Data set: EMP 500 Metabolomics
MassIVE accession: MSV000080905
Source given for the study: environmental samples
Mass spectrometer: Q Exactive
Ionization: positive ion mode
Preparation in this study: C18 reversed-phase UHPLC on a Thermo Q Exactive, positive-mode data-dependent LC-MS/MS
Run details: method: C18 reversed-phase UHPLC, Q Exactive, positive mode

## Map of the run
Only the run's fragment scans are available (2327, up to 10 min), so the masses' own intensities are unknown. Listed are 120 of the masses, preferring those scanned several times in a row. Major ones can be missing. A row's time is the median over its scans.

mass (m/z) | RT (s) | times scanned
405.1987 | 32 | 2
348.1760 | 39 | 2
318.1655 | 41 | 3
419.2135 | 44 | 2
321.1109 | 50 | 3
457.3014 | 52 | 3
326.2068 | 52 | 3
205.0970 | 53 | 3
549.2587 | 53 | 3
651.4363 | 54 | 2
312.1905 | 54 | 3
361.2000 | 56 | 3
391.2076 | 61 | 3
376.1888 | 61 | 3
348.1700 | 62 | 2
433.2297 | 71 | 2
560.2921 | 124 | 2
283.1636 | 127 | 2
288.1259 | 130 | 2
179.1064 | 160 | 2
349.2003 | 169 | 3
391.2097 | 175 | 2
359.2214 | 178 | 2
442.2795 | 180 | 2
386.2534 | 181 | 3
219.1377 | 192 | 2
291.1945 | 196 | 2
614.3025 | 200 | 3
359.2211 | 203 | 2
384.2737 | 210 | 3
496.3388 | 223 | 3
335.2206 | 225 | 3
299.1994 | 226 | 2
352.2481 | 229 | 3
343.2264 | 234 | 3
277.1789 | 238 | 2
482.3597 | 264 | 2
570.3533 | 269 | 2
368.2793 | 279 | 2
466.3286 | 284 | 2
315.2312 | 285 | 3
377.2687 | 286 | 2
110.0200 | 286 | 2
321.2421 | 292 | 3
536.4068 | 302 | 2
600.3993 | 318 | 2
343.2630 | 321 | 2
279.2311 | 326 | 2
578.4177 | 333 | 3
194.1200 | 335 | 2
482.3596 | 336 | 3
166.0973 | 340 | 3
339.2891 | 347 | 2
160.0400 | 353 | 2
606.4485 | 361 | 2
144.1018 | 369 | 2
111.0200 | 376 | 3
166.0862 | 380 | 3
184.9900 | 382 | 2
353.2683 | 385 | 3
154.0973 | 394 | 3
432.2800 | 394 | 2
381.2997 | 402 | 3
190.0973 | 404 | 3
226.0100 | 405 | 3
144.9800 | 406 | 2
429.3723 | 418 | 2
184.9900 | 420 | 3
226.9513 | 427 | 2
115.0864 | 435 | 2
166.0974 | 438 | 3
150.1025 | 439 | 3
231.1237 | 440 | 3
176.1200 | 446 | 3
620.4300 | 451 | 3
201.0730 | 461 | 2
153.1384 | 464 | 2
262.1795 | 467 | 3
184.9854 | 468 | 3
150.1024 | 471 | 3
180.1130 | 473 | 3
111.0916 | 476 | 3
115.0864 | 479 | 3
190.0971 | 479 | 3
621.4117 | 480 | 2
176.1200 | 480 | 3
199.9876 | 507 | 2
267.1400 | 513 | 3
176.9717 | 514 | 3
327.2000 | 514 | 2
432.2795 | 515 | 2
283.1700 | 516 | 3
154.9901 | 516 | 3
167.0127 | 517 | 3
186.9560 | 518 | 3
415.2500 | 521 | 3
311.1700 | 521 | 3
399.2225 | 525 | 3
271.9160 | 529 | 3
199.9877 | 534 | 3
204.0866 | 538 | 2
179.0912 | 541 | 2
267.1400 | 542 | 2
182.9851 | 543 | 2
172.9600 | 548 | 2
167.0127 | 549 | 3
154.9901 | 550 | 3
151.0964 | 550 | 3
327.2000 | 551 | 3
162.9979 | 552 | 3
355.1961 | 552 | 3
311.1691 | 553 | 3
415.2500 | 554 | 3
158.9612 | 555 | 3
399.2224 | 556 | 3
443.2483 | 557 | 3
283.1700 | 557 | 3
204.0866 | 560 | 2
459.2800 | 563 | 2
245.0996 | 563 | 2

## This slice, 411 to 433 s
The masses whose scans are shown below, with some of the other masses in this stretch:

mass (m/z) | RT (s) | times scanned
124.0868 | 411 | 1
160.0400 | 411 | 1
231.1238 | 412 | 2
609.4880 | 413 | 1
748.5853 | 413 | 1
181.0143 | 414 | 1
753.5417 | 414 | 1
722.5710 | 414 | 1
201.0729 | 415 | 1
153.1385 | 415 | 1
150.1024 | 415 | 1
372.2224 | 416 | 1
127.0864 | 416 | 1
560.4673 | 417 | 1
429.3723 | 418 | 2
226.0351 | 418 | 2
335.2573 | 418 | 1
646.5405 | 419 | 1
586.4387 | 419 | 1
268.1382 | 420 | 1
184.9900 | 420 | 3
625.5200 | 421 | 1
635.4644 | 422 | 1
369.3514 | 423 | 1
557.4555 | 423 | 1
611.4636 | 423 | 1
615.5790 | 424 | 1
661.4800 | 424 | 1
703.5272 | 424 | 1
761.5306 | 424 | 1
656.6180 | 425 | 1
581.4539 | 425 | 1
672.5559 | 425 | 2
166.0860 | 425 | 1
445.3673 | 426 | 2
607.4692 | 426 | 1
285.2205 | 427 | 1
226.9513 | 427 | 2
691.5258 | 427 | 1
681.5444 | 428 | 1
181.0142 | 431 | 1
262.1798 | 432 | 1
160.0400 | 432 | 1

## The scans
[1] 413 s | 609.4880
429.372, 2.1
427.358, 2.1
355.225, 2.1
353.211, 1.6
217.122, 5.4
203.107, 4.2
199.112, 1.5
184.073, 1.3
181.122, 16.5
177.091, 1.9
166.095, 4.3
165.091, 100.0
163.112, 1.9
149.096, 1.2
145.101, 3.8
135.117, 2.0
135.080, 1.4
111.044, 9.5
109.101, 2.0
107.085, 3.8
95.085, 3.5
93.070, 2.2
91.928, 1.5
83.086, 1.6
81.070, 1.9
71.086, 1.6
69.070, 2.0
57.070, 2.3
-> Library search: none. Ranked ion formulas (unconfirmed): C40H65O4+ 0.64. Assuming C40H65O4+: fragments: 217.122 C14H17O2+, 203.107 C13H15O2+, 181.122 C11H17O2+, 165.091 C10H13O2+, 111.044 C6H7O2+.

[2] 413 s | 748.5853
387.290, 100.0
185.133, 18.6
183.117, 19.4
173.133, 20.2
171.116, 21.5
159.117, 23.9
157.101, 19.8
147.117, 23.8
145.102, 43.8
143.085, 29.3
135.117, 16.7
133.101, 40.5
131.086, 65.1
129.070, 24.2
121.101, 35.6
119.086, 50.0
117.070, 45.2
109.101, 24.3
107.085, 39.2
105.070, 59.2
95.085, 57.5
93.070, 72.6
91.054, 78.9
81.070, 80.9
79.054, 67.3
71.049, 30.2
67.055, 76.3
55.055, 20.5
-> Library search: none. Ranked ion formulas (unconfirmed): C41H83NO8P+ 0.70. If right, neutral C41H82NO8P, [M+H]+. Assuming C41H83NO8P+: peaks explained: 387.290 C25H39O3+, 185.133 C14H17+, 183.117 C14H15+, 173.133 C13H17+, 171.116 C13H15+, 159.117 C12H15+, 157.101 C12H13+, 147.117 C11H15+, 145.102 C11H13+, 143.085 C11H11+, 135.117 C10H15+, 133.101 C10H13+, 131.086 C10H11+, 129.070 C10H9+, 121.101 C9H13+, 119.086 C9H11+, 117.070 C9H9+, 109.101 C8H13+, 107.085 C8H11+, 105.070 C8H9+, 95.085 C7H11+, 93.070 C7H9+, 91.054 C7H7+, 81.070 C6H9+, 79.054 C6H7+, 71.049 C4H7O+, 67.055 C5H7+, 55.055 C4H7+.

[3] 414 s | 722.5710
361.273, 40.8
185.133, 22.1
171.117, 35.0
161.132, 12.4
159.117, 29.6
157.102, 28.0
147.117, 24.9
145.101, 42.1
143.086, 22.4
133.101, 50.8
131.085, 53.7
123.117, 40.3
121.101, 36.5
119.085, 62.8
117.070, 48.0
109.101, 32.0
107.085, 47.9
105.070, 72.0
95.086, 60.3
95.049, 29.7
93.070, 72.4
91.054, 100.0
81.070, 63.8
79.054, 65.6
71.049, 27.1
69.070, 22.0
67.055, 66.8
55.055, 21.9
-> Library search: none. Ranked ion formulas (unconfirmed): C46H76NO5+ 0.53. If right, neutral C46H72O5, [M+NH4]+. Assuming C46H76NO5+: assigned product ions: 361.273 C23H37O3+, 185.133 C14H17+, 171.117 C13H15+, 161.132 C12H17+, 159.117 C12H15+, 157.102 C12H13+, 147.117 C11H15+, 145.101 C11H13+, 143.086 C11H11+, 133.101 C10H13+, 131.085 C10H11+, 123.117 C9H15+, 121.101 C9H13+, 119.085 C9H11+, 117.070 C9H9+, 109.101 C8H13+, 107.085 C8H11+, 105.070 C8H9+, 95.086 C7H11+, 95.049 C6H7O+, 93.070 C7H9+, 91.054 C7H7+, 81.070 C6H9+, 79.054 C6H7+, 71.049 C4H7O+, 69.070 C5H9+, 67.055 C5H7+, 55.055 C4H7+.

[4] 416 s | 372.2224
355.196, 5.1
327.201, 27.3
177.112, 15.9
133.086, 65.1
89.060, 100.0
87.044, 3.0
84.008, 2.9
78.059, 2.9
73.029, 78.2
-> C15H34NO9+; most likely C15H30O9 as [M+NH4]+. No structure assigned. Confidence 0.99. Likely class: Carboxylic acids and derivatives.
Peak formulas, by exact mass:
- 73.029 = C3H5O2+
- 89.060 = C4H9O2+
- 133.086 = C6H13O3+
- 177.112 = C8H17O4+ (loss of C7H17NO5)
- 327.201 = C14H31O8+ (loss of CH3NO)
- 355.196 = C15H31O9+ (loss of NH3)
Ranked candidates for C15H30O9 [M+NH4]+:
- 0.22 O=COCCOCCOCCOCCOCCOCCOCCO (in silico)
- 0.05 O=C(O)CCOCCOCCOCCOCCOCCOCCO
- 0.73 none of these

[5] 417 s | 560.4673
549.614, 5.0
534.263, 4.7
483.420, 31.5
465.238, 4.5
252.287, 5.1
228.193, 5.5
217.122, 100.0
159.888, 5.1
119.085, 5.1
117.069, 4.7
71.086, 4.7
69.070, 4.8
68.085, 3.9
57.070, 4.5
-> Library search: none. Ranked ion formulas (unconfirmed): C35H62NO4+ 0.80. Assuming C35H62NO4+: fragments: 483.420 C33H55O2+, 217.122 C14H17O2+, 119.085 C9H11+, 117.069 C9H9+, 71.086 C5H11+, 69.070 C5H9+, 57.070 C4H9+.

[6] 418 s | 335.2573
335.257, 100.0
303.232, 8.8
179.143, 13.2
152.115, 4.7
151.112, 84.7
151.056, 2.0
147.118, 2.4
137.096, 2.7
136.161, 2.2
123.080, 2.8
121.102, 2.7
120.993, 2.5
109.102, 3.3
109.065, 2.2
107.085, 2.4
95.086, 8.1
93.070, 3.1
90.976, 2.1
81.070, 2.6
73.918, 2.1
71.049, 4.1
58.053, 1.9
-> C21H35O3+; most likely C21H34O3 as [M+H]+. No structure assigned. Confidence 0.83.
Peak formulas, by exact mass:
- 71.049 = C4H7O+
- 95.086 = C7H11+
- 151.112 = C10H15O+ (loss of C11H20O2)
- 179.143 = C12H19O+ (loss of C9H16O2)
- 303.232 = C20H31O2+ (loss of CH4O)
- 335.257 = precursor
Ranked candidates for C21H34O3 [M+H]+:
- 0.16 CCCc1oc(C=CCCCCCCCCC(=O)OC)c(C)c1C (in silico)
- 0.03 COC(=O)CC(C)CCC1(C)C2=C(CCC1C)C(C)(C)C(=O)CC2
- 0.81 none of these

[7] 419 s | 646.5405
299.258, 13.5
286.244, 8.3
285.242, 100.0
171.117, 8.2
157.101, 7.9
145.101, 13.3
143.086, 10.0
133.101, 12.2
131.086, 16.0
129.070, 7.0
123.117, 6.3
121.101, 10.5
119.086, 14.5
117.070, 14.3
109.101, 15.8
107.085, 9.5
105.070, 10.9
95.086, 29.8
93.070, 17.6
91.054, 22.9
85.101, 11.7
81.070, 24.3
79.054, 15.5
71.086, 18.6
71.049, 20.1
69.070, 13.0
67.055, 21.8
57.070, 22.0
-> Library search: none. Ranked ion formulas (unconfirmed): C40H72NO5+ 0.82. If right, neutral C40H68O5, [M+NH4]+. Assuming C40H72NO5+: fragments: 299.258 C18H35O3+, 285.242 C17H33O3+, 171.117 C13H15+, 157.101 C12H13+, 145.101 C11H13+, 143.086 C11H11+, 133.101 C10H13+, 131.086 C10H11+, 129.070 C10H9+, 123.117 C9H15+, 121.101 C9H13+, 119.086 C9H11+, 117.070 C9H9+, 109.101 C8H13+, 107.085 C8H11+, 105.070 C8H9+, 95.086 C7H11+, 93.070 C7H9+, 91.054 C7H7+, 85.101 C6H13+, 81.070 C6H9+, 79.054 C6H7+, 71.086 C5H11+, 71.049 C4H7O+, 69.070 C5H9+, 67.055 C5H7+, 57.070 C4H9+.

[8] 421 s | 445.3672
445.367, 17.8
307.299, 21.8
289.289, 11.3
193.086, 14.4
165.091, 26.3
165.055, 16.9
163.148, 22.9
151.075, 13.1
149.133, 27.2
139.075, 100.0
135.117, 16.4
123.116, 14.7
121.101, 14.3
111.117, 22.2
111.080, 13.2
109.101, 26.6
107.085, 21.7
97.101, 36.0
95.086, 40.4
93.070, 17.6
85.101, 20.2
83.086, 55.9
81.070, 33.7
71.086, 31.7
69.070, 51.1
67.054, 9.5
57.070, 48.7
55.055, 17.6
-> The ion is C29H49O3+. Confidence 0.98.
Peak formulas, by exact mass:
- 55.055 = C4H7+
- 57.070 = C4H9+
- 67.054 = C5H7+
- 69.070 = C5H9+
- 71.086 = C5H11+
- 81.070 = C6H9+
- 83.086 = C6H11+
- 85.101 = C6H13+
- 93.070 = C7H9+
- 95.086 = C7H11+
- 97.101 = C7H13+
- 107.085 = C8H11+
- 109.101 = C8H13+
- 111.080 = C7H11O+
- 111.117 = C8H15+
- 121.101 = C9H13+
- 123.116 = C9H15+
- 135.117 = C10H15+
- 139.075 = C8H11O2+
- 149.133 = C11H17+
- 151.075 = C9H11O2+
- 163.148 = C12H19+
- 165.055 = C9H9O3+
- 165.091 = C10H13O2+
- 193.086 = C11H13O3+
- 289.289 = C21H37+ (loss of C8H12O3)
- 307.299 = C21H39O+ (loss of C8H10O2)
- 445.367 = precursor

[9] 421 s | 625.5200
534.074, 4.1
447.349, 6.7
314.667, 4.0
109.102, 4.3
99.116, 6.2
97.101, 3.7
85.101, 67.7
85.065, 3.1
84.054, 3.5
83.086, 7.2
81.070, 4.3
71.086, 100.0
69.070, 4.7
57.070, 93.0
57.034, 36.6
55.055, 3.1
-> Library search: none. Ranked ion formulas (unconfirmed): C41H69O4+ 0.37. Low-mass fragments fit 99.116 C7H15+, 85.101 C6H13+, 83.086 C6H11+, 71.086 C5H11+, 57.070 C4H9+, 57.034 C3H5O+.

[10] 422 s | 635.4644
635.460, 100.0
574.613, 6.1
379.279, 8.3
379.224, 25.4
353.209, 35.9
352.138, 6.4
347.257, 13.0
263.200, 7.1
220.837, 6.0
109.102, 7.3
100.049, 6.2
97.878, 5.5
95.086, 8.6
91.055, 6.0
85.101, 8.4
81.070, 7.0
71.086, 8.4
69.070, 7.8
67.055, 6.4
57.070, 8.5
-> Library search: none. Ranked ion formulas (unconfirmed): C36H63N2O7+ 0.11. Low-mass fragments fit 109.102 C8H13+, 95.086 C7H11+, 91.055 C7H7+, 85.101 C6H13+, 81.070 C6H9+, 71.086 C5H11+, 69.070 C5H9+, 67.055 C5H7+, 57.070 C4H9+.

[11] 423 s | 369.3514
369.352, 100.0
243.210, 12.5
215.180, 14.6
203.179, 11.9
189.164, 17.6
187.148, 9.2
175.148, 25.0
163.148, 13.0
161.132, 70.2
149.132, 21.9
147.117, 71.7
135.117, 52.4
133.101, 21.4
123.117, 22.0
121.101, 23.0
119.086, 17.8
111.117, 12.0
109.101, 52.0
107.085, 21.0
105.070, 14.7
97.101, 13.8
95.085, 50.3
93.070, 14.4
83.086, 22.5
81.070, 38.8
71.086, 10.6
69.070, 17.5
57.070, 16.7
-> The ion is C27H45+. Confidence 1.00. Likely class: Steroids and steroid derivatives.
Peak formulas, by exact mass:
- 57.070 = C4H9+
- 69.070 = C5H9+
- 71.086 = C5H11+
- 81.070 = C6H9+
- 83.086 = C6H11+
- 93.070 = C7H9+
- 95.085 = C7H11+
- 97.101 = C7H13+
- 105.070 = C8H9+
- 107.085 = C8H11+
- 109.101 = C8H13+
- 111.117 = C8H15+
- 119.086 = C9H11+
- 121.101 = C9H13+
- 123.117 = C9H15+
- 133.101 = C10H13+
- 135.117 = C10H15+
- 147.117 = C11H15+
- 149.132 = C11H17+
- 161.132 = C12H17+
- 163.148 = C12H19+
- 175.148 = C13H19+ (loss of C14H26)
- 187.148 = C14H19+ (loss of C13H26)
- 189.164 = C14H21+ (loss of C13H24)
- 203.179 = C15H23+ (loss of C12H22)
- 215.180 = C16H23+ (loss of C11H22)
- 243.210 = C18H27+ (loss of C9H18)
- 369.352 = precursor

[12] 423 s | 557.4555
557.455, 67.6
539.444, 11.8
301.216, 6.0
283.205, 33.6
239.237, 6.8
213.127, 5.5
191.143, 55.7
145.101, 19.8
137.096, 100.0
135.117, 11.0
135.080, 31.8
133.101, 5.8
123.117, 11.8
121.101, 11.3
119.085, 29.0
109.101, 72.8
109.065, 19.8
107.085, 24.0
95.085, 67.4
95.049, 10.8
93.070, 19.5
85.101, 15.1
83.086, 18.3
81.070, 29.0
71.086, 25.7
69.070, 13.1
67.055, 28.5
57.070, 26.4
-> The ion is C36H61O4+. Confidence 0.98. Likely class: Prenol lipids.
Peak formulas, by exact mass:
- 57.070 = C4H9+
- 67.055 = C5H7+
- 69.070 = C5H9+
- 71.086 = C5H11+
- 81.070 = C6H9+
- 83.086 = C6H11+
- 85.101 = C6H13+
- 93.070 = C7H9+
- 95.049 = C6H7O+
- 95.085 = C7H11+
- 107.085 = C8H11+
- 109.065 = C7H9O+
- 109.101 = C8H13+
- 119.085 = C9H11+
- 121.101 = C9H13+
- 123.117 = C9H15+
- 133.101 = C10H13+
- 135.080 = C9H11O+
- 135.117 = C10H15+
- 137.096 = C9H13O+
- 145.101 = C11H13+
- 191.143 = C13H19O+
- 213.127 = C15H17O+
- 239.237 = C16H31O+
- 283.205 = C20H27O+
- 301.216 = C20H29O2+
- 539.444 = C36H59O3+ (loss of H2O)
- 557.455 = precursor

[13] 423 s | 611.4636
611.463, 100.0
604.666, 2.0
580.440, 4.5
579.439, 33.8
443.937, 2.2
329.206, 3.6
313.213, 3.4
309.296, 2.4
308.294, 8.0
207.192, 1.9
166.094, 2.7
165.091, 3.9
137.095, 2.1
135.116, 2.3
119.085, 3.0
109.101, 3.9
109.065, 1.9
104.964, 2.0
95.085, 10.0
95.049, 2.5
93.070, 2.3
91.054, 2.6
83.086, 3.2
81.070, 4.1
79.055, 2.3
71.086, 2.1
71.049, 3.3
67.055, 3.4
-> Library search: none. Ranked ion formulas (unconfirmed): C34H63N2O7+ 0.21. Losses from the precursor: CH4O to 579.439. Low-mass fragments fit 135.116 C10H15+, 119.085 C9H11+, 109.101 C8H13+, 109.065 C7H9O+, 95.085 C7H11+, 95.049 C6H7O+, 93.070 C7H9+, 91.054 C7H7+, 83.086 C6H11+, 81.070 C6H9+, 79.055 C6H7+, 71.086 C5H11+, 71.049 C4H7O+, 67.055 C5H7+.

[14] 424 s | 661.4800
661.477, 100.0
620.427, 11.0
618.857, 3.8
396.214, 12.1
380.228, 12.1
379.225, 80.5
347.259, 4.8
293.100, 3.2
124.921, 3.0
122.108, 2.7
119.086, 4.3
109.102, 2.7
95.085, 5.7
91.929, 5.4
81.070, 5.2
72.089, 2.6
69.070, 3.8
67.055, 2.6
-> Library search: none. No confident formula. Low-mass fragments fit 119.086 C9H11+, 95.085 C7H11+, 81.070 C6H9+.

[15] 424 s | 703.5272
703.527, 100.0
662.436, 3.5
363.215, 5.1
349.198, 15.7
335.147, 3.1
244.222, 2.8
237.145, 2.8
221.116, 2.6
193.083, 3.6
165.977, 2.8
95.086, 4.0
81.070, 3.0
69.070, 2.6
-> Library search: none. Ranked ion formulas (unconfirmed): C38H75N2O7S+ 0.35. Low-mass fragments fit 95.086 C7H11+, 81.070 C6H9+, 69.070 C5H9+.

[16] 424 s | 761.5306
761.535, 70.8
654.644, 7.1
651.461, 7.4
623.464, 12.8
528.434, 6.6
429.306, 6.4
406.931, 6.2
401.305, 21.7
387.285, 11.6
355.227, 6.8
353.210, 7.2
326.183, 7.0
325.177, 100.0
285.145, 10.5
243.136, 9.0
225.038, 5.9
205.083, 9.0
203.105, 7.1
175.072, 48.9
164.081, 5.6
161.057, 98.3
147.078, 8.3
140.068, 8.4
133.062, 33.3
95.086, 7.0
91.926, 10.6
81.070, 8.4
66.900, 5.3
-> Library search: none. No confident formula. Low-mass fragments fit 95.086 C7H11+, 81.070 C6H9+.

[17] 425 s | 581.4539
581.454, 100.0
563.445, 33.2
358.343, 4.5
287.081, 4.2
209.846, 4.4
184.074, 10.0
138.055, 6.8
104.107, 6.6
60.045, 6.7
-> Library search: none. No confident formula. Losses from the precursor: H2O to 563.445. Low-mass fragments fit 138.055 C7H8NO2+, 104.107 C5H14NO+, 60.045 C2H6NO+.

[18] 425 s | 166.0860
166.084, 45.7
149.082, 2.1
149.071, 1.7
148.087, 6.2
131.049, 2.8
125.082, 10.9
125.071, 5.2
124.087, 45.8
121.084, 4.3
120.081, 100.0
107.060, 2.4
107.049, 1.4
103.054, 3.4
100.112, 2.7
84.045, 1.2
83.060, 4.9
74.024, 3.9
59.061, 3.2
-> Tentatively Phenylalanine, NC(Cc1ccccc1)C(=O)O or a related isomer (C9H11NO2, [M+H]+). Confidence 0.69. Likely class: Carboxylic acids and derivatives.
Peak formulas, by exact mass:
- 120.081 = C8H10N+ (loss of CH2O2)
Ranked candidates for C9H11NO2 [M+H]+:
- 0.45 Phenylalanine, NC(Cc1ccccc1)C(=O)O
- 0.55 none of these

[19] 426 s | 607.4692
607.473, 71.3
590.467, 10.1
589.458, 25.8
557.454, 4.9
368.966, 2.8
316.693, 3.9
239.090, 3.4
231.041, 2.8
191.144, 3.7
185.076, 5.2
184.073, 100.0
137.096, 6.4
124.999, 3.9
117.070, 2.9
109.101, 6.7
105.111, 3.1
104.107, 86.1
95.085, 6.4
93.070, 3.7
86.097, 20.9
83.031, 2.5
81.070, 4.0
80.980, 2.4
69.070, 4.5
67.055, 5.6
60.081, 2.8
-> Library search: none. No confident formula. Losses from the precursor: H2O to 589.458. Low-mass fragments fit 137.096 C9H13O+, 109.101 C8H13+, 104.107 C5H14NO+, 95.085 C7H11+, 86.097 C5H12N+, 67.055 C5H7+.

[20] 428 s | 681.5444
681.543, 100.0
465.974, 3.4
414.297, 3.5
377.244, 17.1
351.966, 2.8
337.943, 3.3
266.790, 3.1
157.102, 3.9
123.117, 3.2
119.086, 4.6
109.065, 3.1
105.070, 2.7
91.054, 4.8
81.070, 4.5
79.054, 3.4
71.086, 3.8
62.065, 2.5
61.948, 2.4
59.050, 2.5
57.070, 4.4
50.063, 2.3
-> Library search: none. No confident formula. Low-mass fragments fit 157.102 C12H13+, 123.117 C9H15+, 119.086 C9H11+, 109.065 C7H9O+, 105.070 C8H9+, 91.054 C7H7+, 81.070 C6H9+, 79.054 C6H7+, 71.086 C5H11+, 59.050 C3H7O+, 57.070 C4H9+.

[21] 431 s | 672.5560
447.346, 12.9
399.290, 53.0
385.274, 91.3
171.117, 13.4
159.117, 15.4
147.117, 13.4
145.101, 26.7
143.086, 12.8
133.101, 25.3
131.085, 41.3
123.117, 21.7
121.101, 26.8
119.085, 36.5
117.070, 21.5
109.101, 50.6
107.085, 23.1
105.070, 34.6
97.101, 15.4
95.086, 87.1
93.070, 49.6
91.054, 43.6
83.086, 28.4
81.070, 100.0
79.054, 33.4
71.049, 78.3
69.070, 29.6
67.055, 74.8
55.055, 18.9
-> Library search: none. Ranked ion formulas (unconfirmed): C42H74NO5+ 0.82. If right, neutral C42H70O5, [M+NH4]+. Assuming C42H74NO5+: assigned product ions: 447.346 C28H47O4+, 399.290 C26H39O3+, 385.274 C25H37O3+, 171.117 C13H15+, 159.117 C12H15+, 147.117 C11H15+, 145.101 C11H13+, 143.086 C11H11+, 133.101 C10H13+, 131.085 C10H11+, 123.117 C9H15+, 121.101 C9H13+, 119.085 C9H11+, 117.070 C9H9+, 109.101 C8H13+, 107.085 C8H11+, 105.070 C8H9+, 97.101 C7H13+, 95.086 C7H11+, 93.070 C7H9+, 91.054 C7H7+, 83.086 C6H11+, 81.070 C6H9+, 79.054 C6H7+, 71.049 C4H7O+, 69.070 C5H9+, 67.055 C5H7+, 55.055 C4H7+.

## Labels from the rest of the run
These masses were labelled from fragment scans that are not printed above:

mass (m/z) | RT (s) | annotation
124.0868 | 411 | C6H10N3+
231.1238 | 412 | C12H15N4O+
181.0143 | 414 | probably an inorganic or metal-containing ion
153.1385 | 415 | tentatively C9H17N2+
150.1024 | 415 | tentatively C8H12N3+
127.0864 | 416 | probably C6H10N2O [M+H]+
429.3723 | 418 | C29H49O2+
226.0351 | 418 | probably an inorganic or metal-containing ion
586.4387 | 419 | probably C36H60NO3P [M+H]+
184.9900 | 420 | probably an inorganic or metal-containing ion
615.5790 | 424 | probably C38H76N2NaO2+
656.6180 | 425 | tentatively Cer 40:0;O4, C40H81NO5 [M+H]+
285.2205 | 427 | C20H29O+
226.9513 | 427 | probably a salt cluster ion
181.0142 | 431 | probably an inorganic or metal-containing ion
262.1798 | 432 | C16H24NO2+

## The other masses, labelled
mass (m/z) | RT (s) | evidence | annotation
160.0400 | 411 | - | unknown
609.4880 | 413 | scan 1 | unknown
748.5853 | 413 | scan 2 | unknown
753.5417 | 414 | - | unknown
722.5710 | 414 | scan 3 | unknown
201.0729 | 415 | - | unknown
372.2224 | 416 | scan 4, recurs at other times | probably C15H30O9 [M+NH4]+ (perhaps background, or a peak's tail)
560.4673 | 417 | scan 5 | unknown
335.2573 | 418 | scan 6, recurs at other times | probably C21H34O3 [M+H]+ (perhaps background, or a peak's tail)
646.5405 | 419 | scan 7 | unknown
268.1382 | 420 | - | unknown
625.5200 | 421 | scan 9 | unknown
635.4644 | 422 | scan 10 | unknown
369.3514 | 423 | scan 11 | C27H45+
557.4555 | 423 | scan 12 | C36H61O4+
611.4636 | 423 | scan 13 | unknown
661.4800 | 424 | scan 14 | unknown
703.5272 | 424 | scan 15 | unknown
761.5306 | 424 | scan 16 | unknown
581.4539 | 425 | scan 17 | unknown
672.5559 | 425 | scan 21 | unknown
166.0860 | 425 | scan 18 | tentatively Phenylalanine or an isomer, C9H11NO2 [M+H]+
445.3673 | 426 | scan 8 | C29H49O3+
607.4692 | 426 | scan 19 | unknown
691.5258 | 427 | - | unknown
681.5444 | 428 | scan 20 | unknown
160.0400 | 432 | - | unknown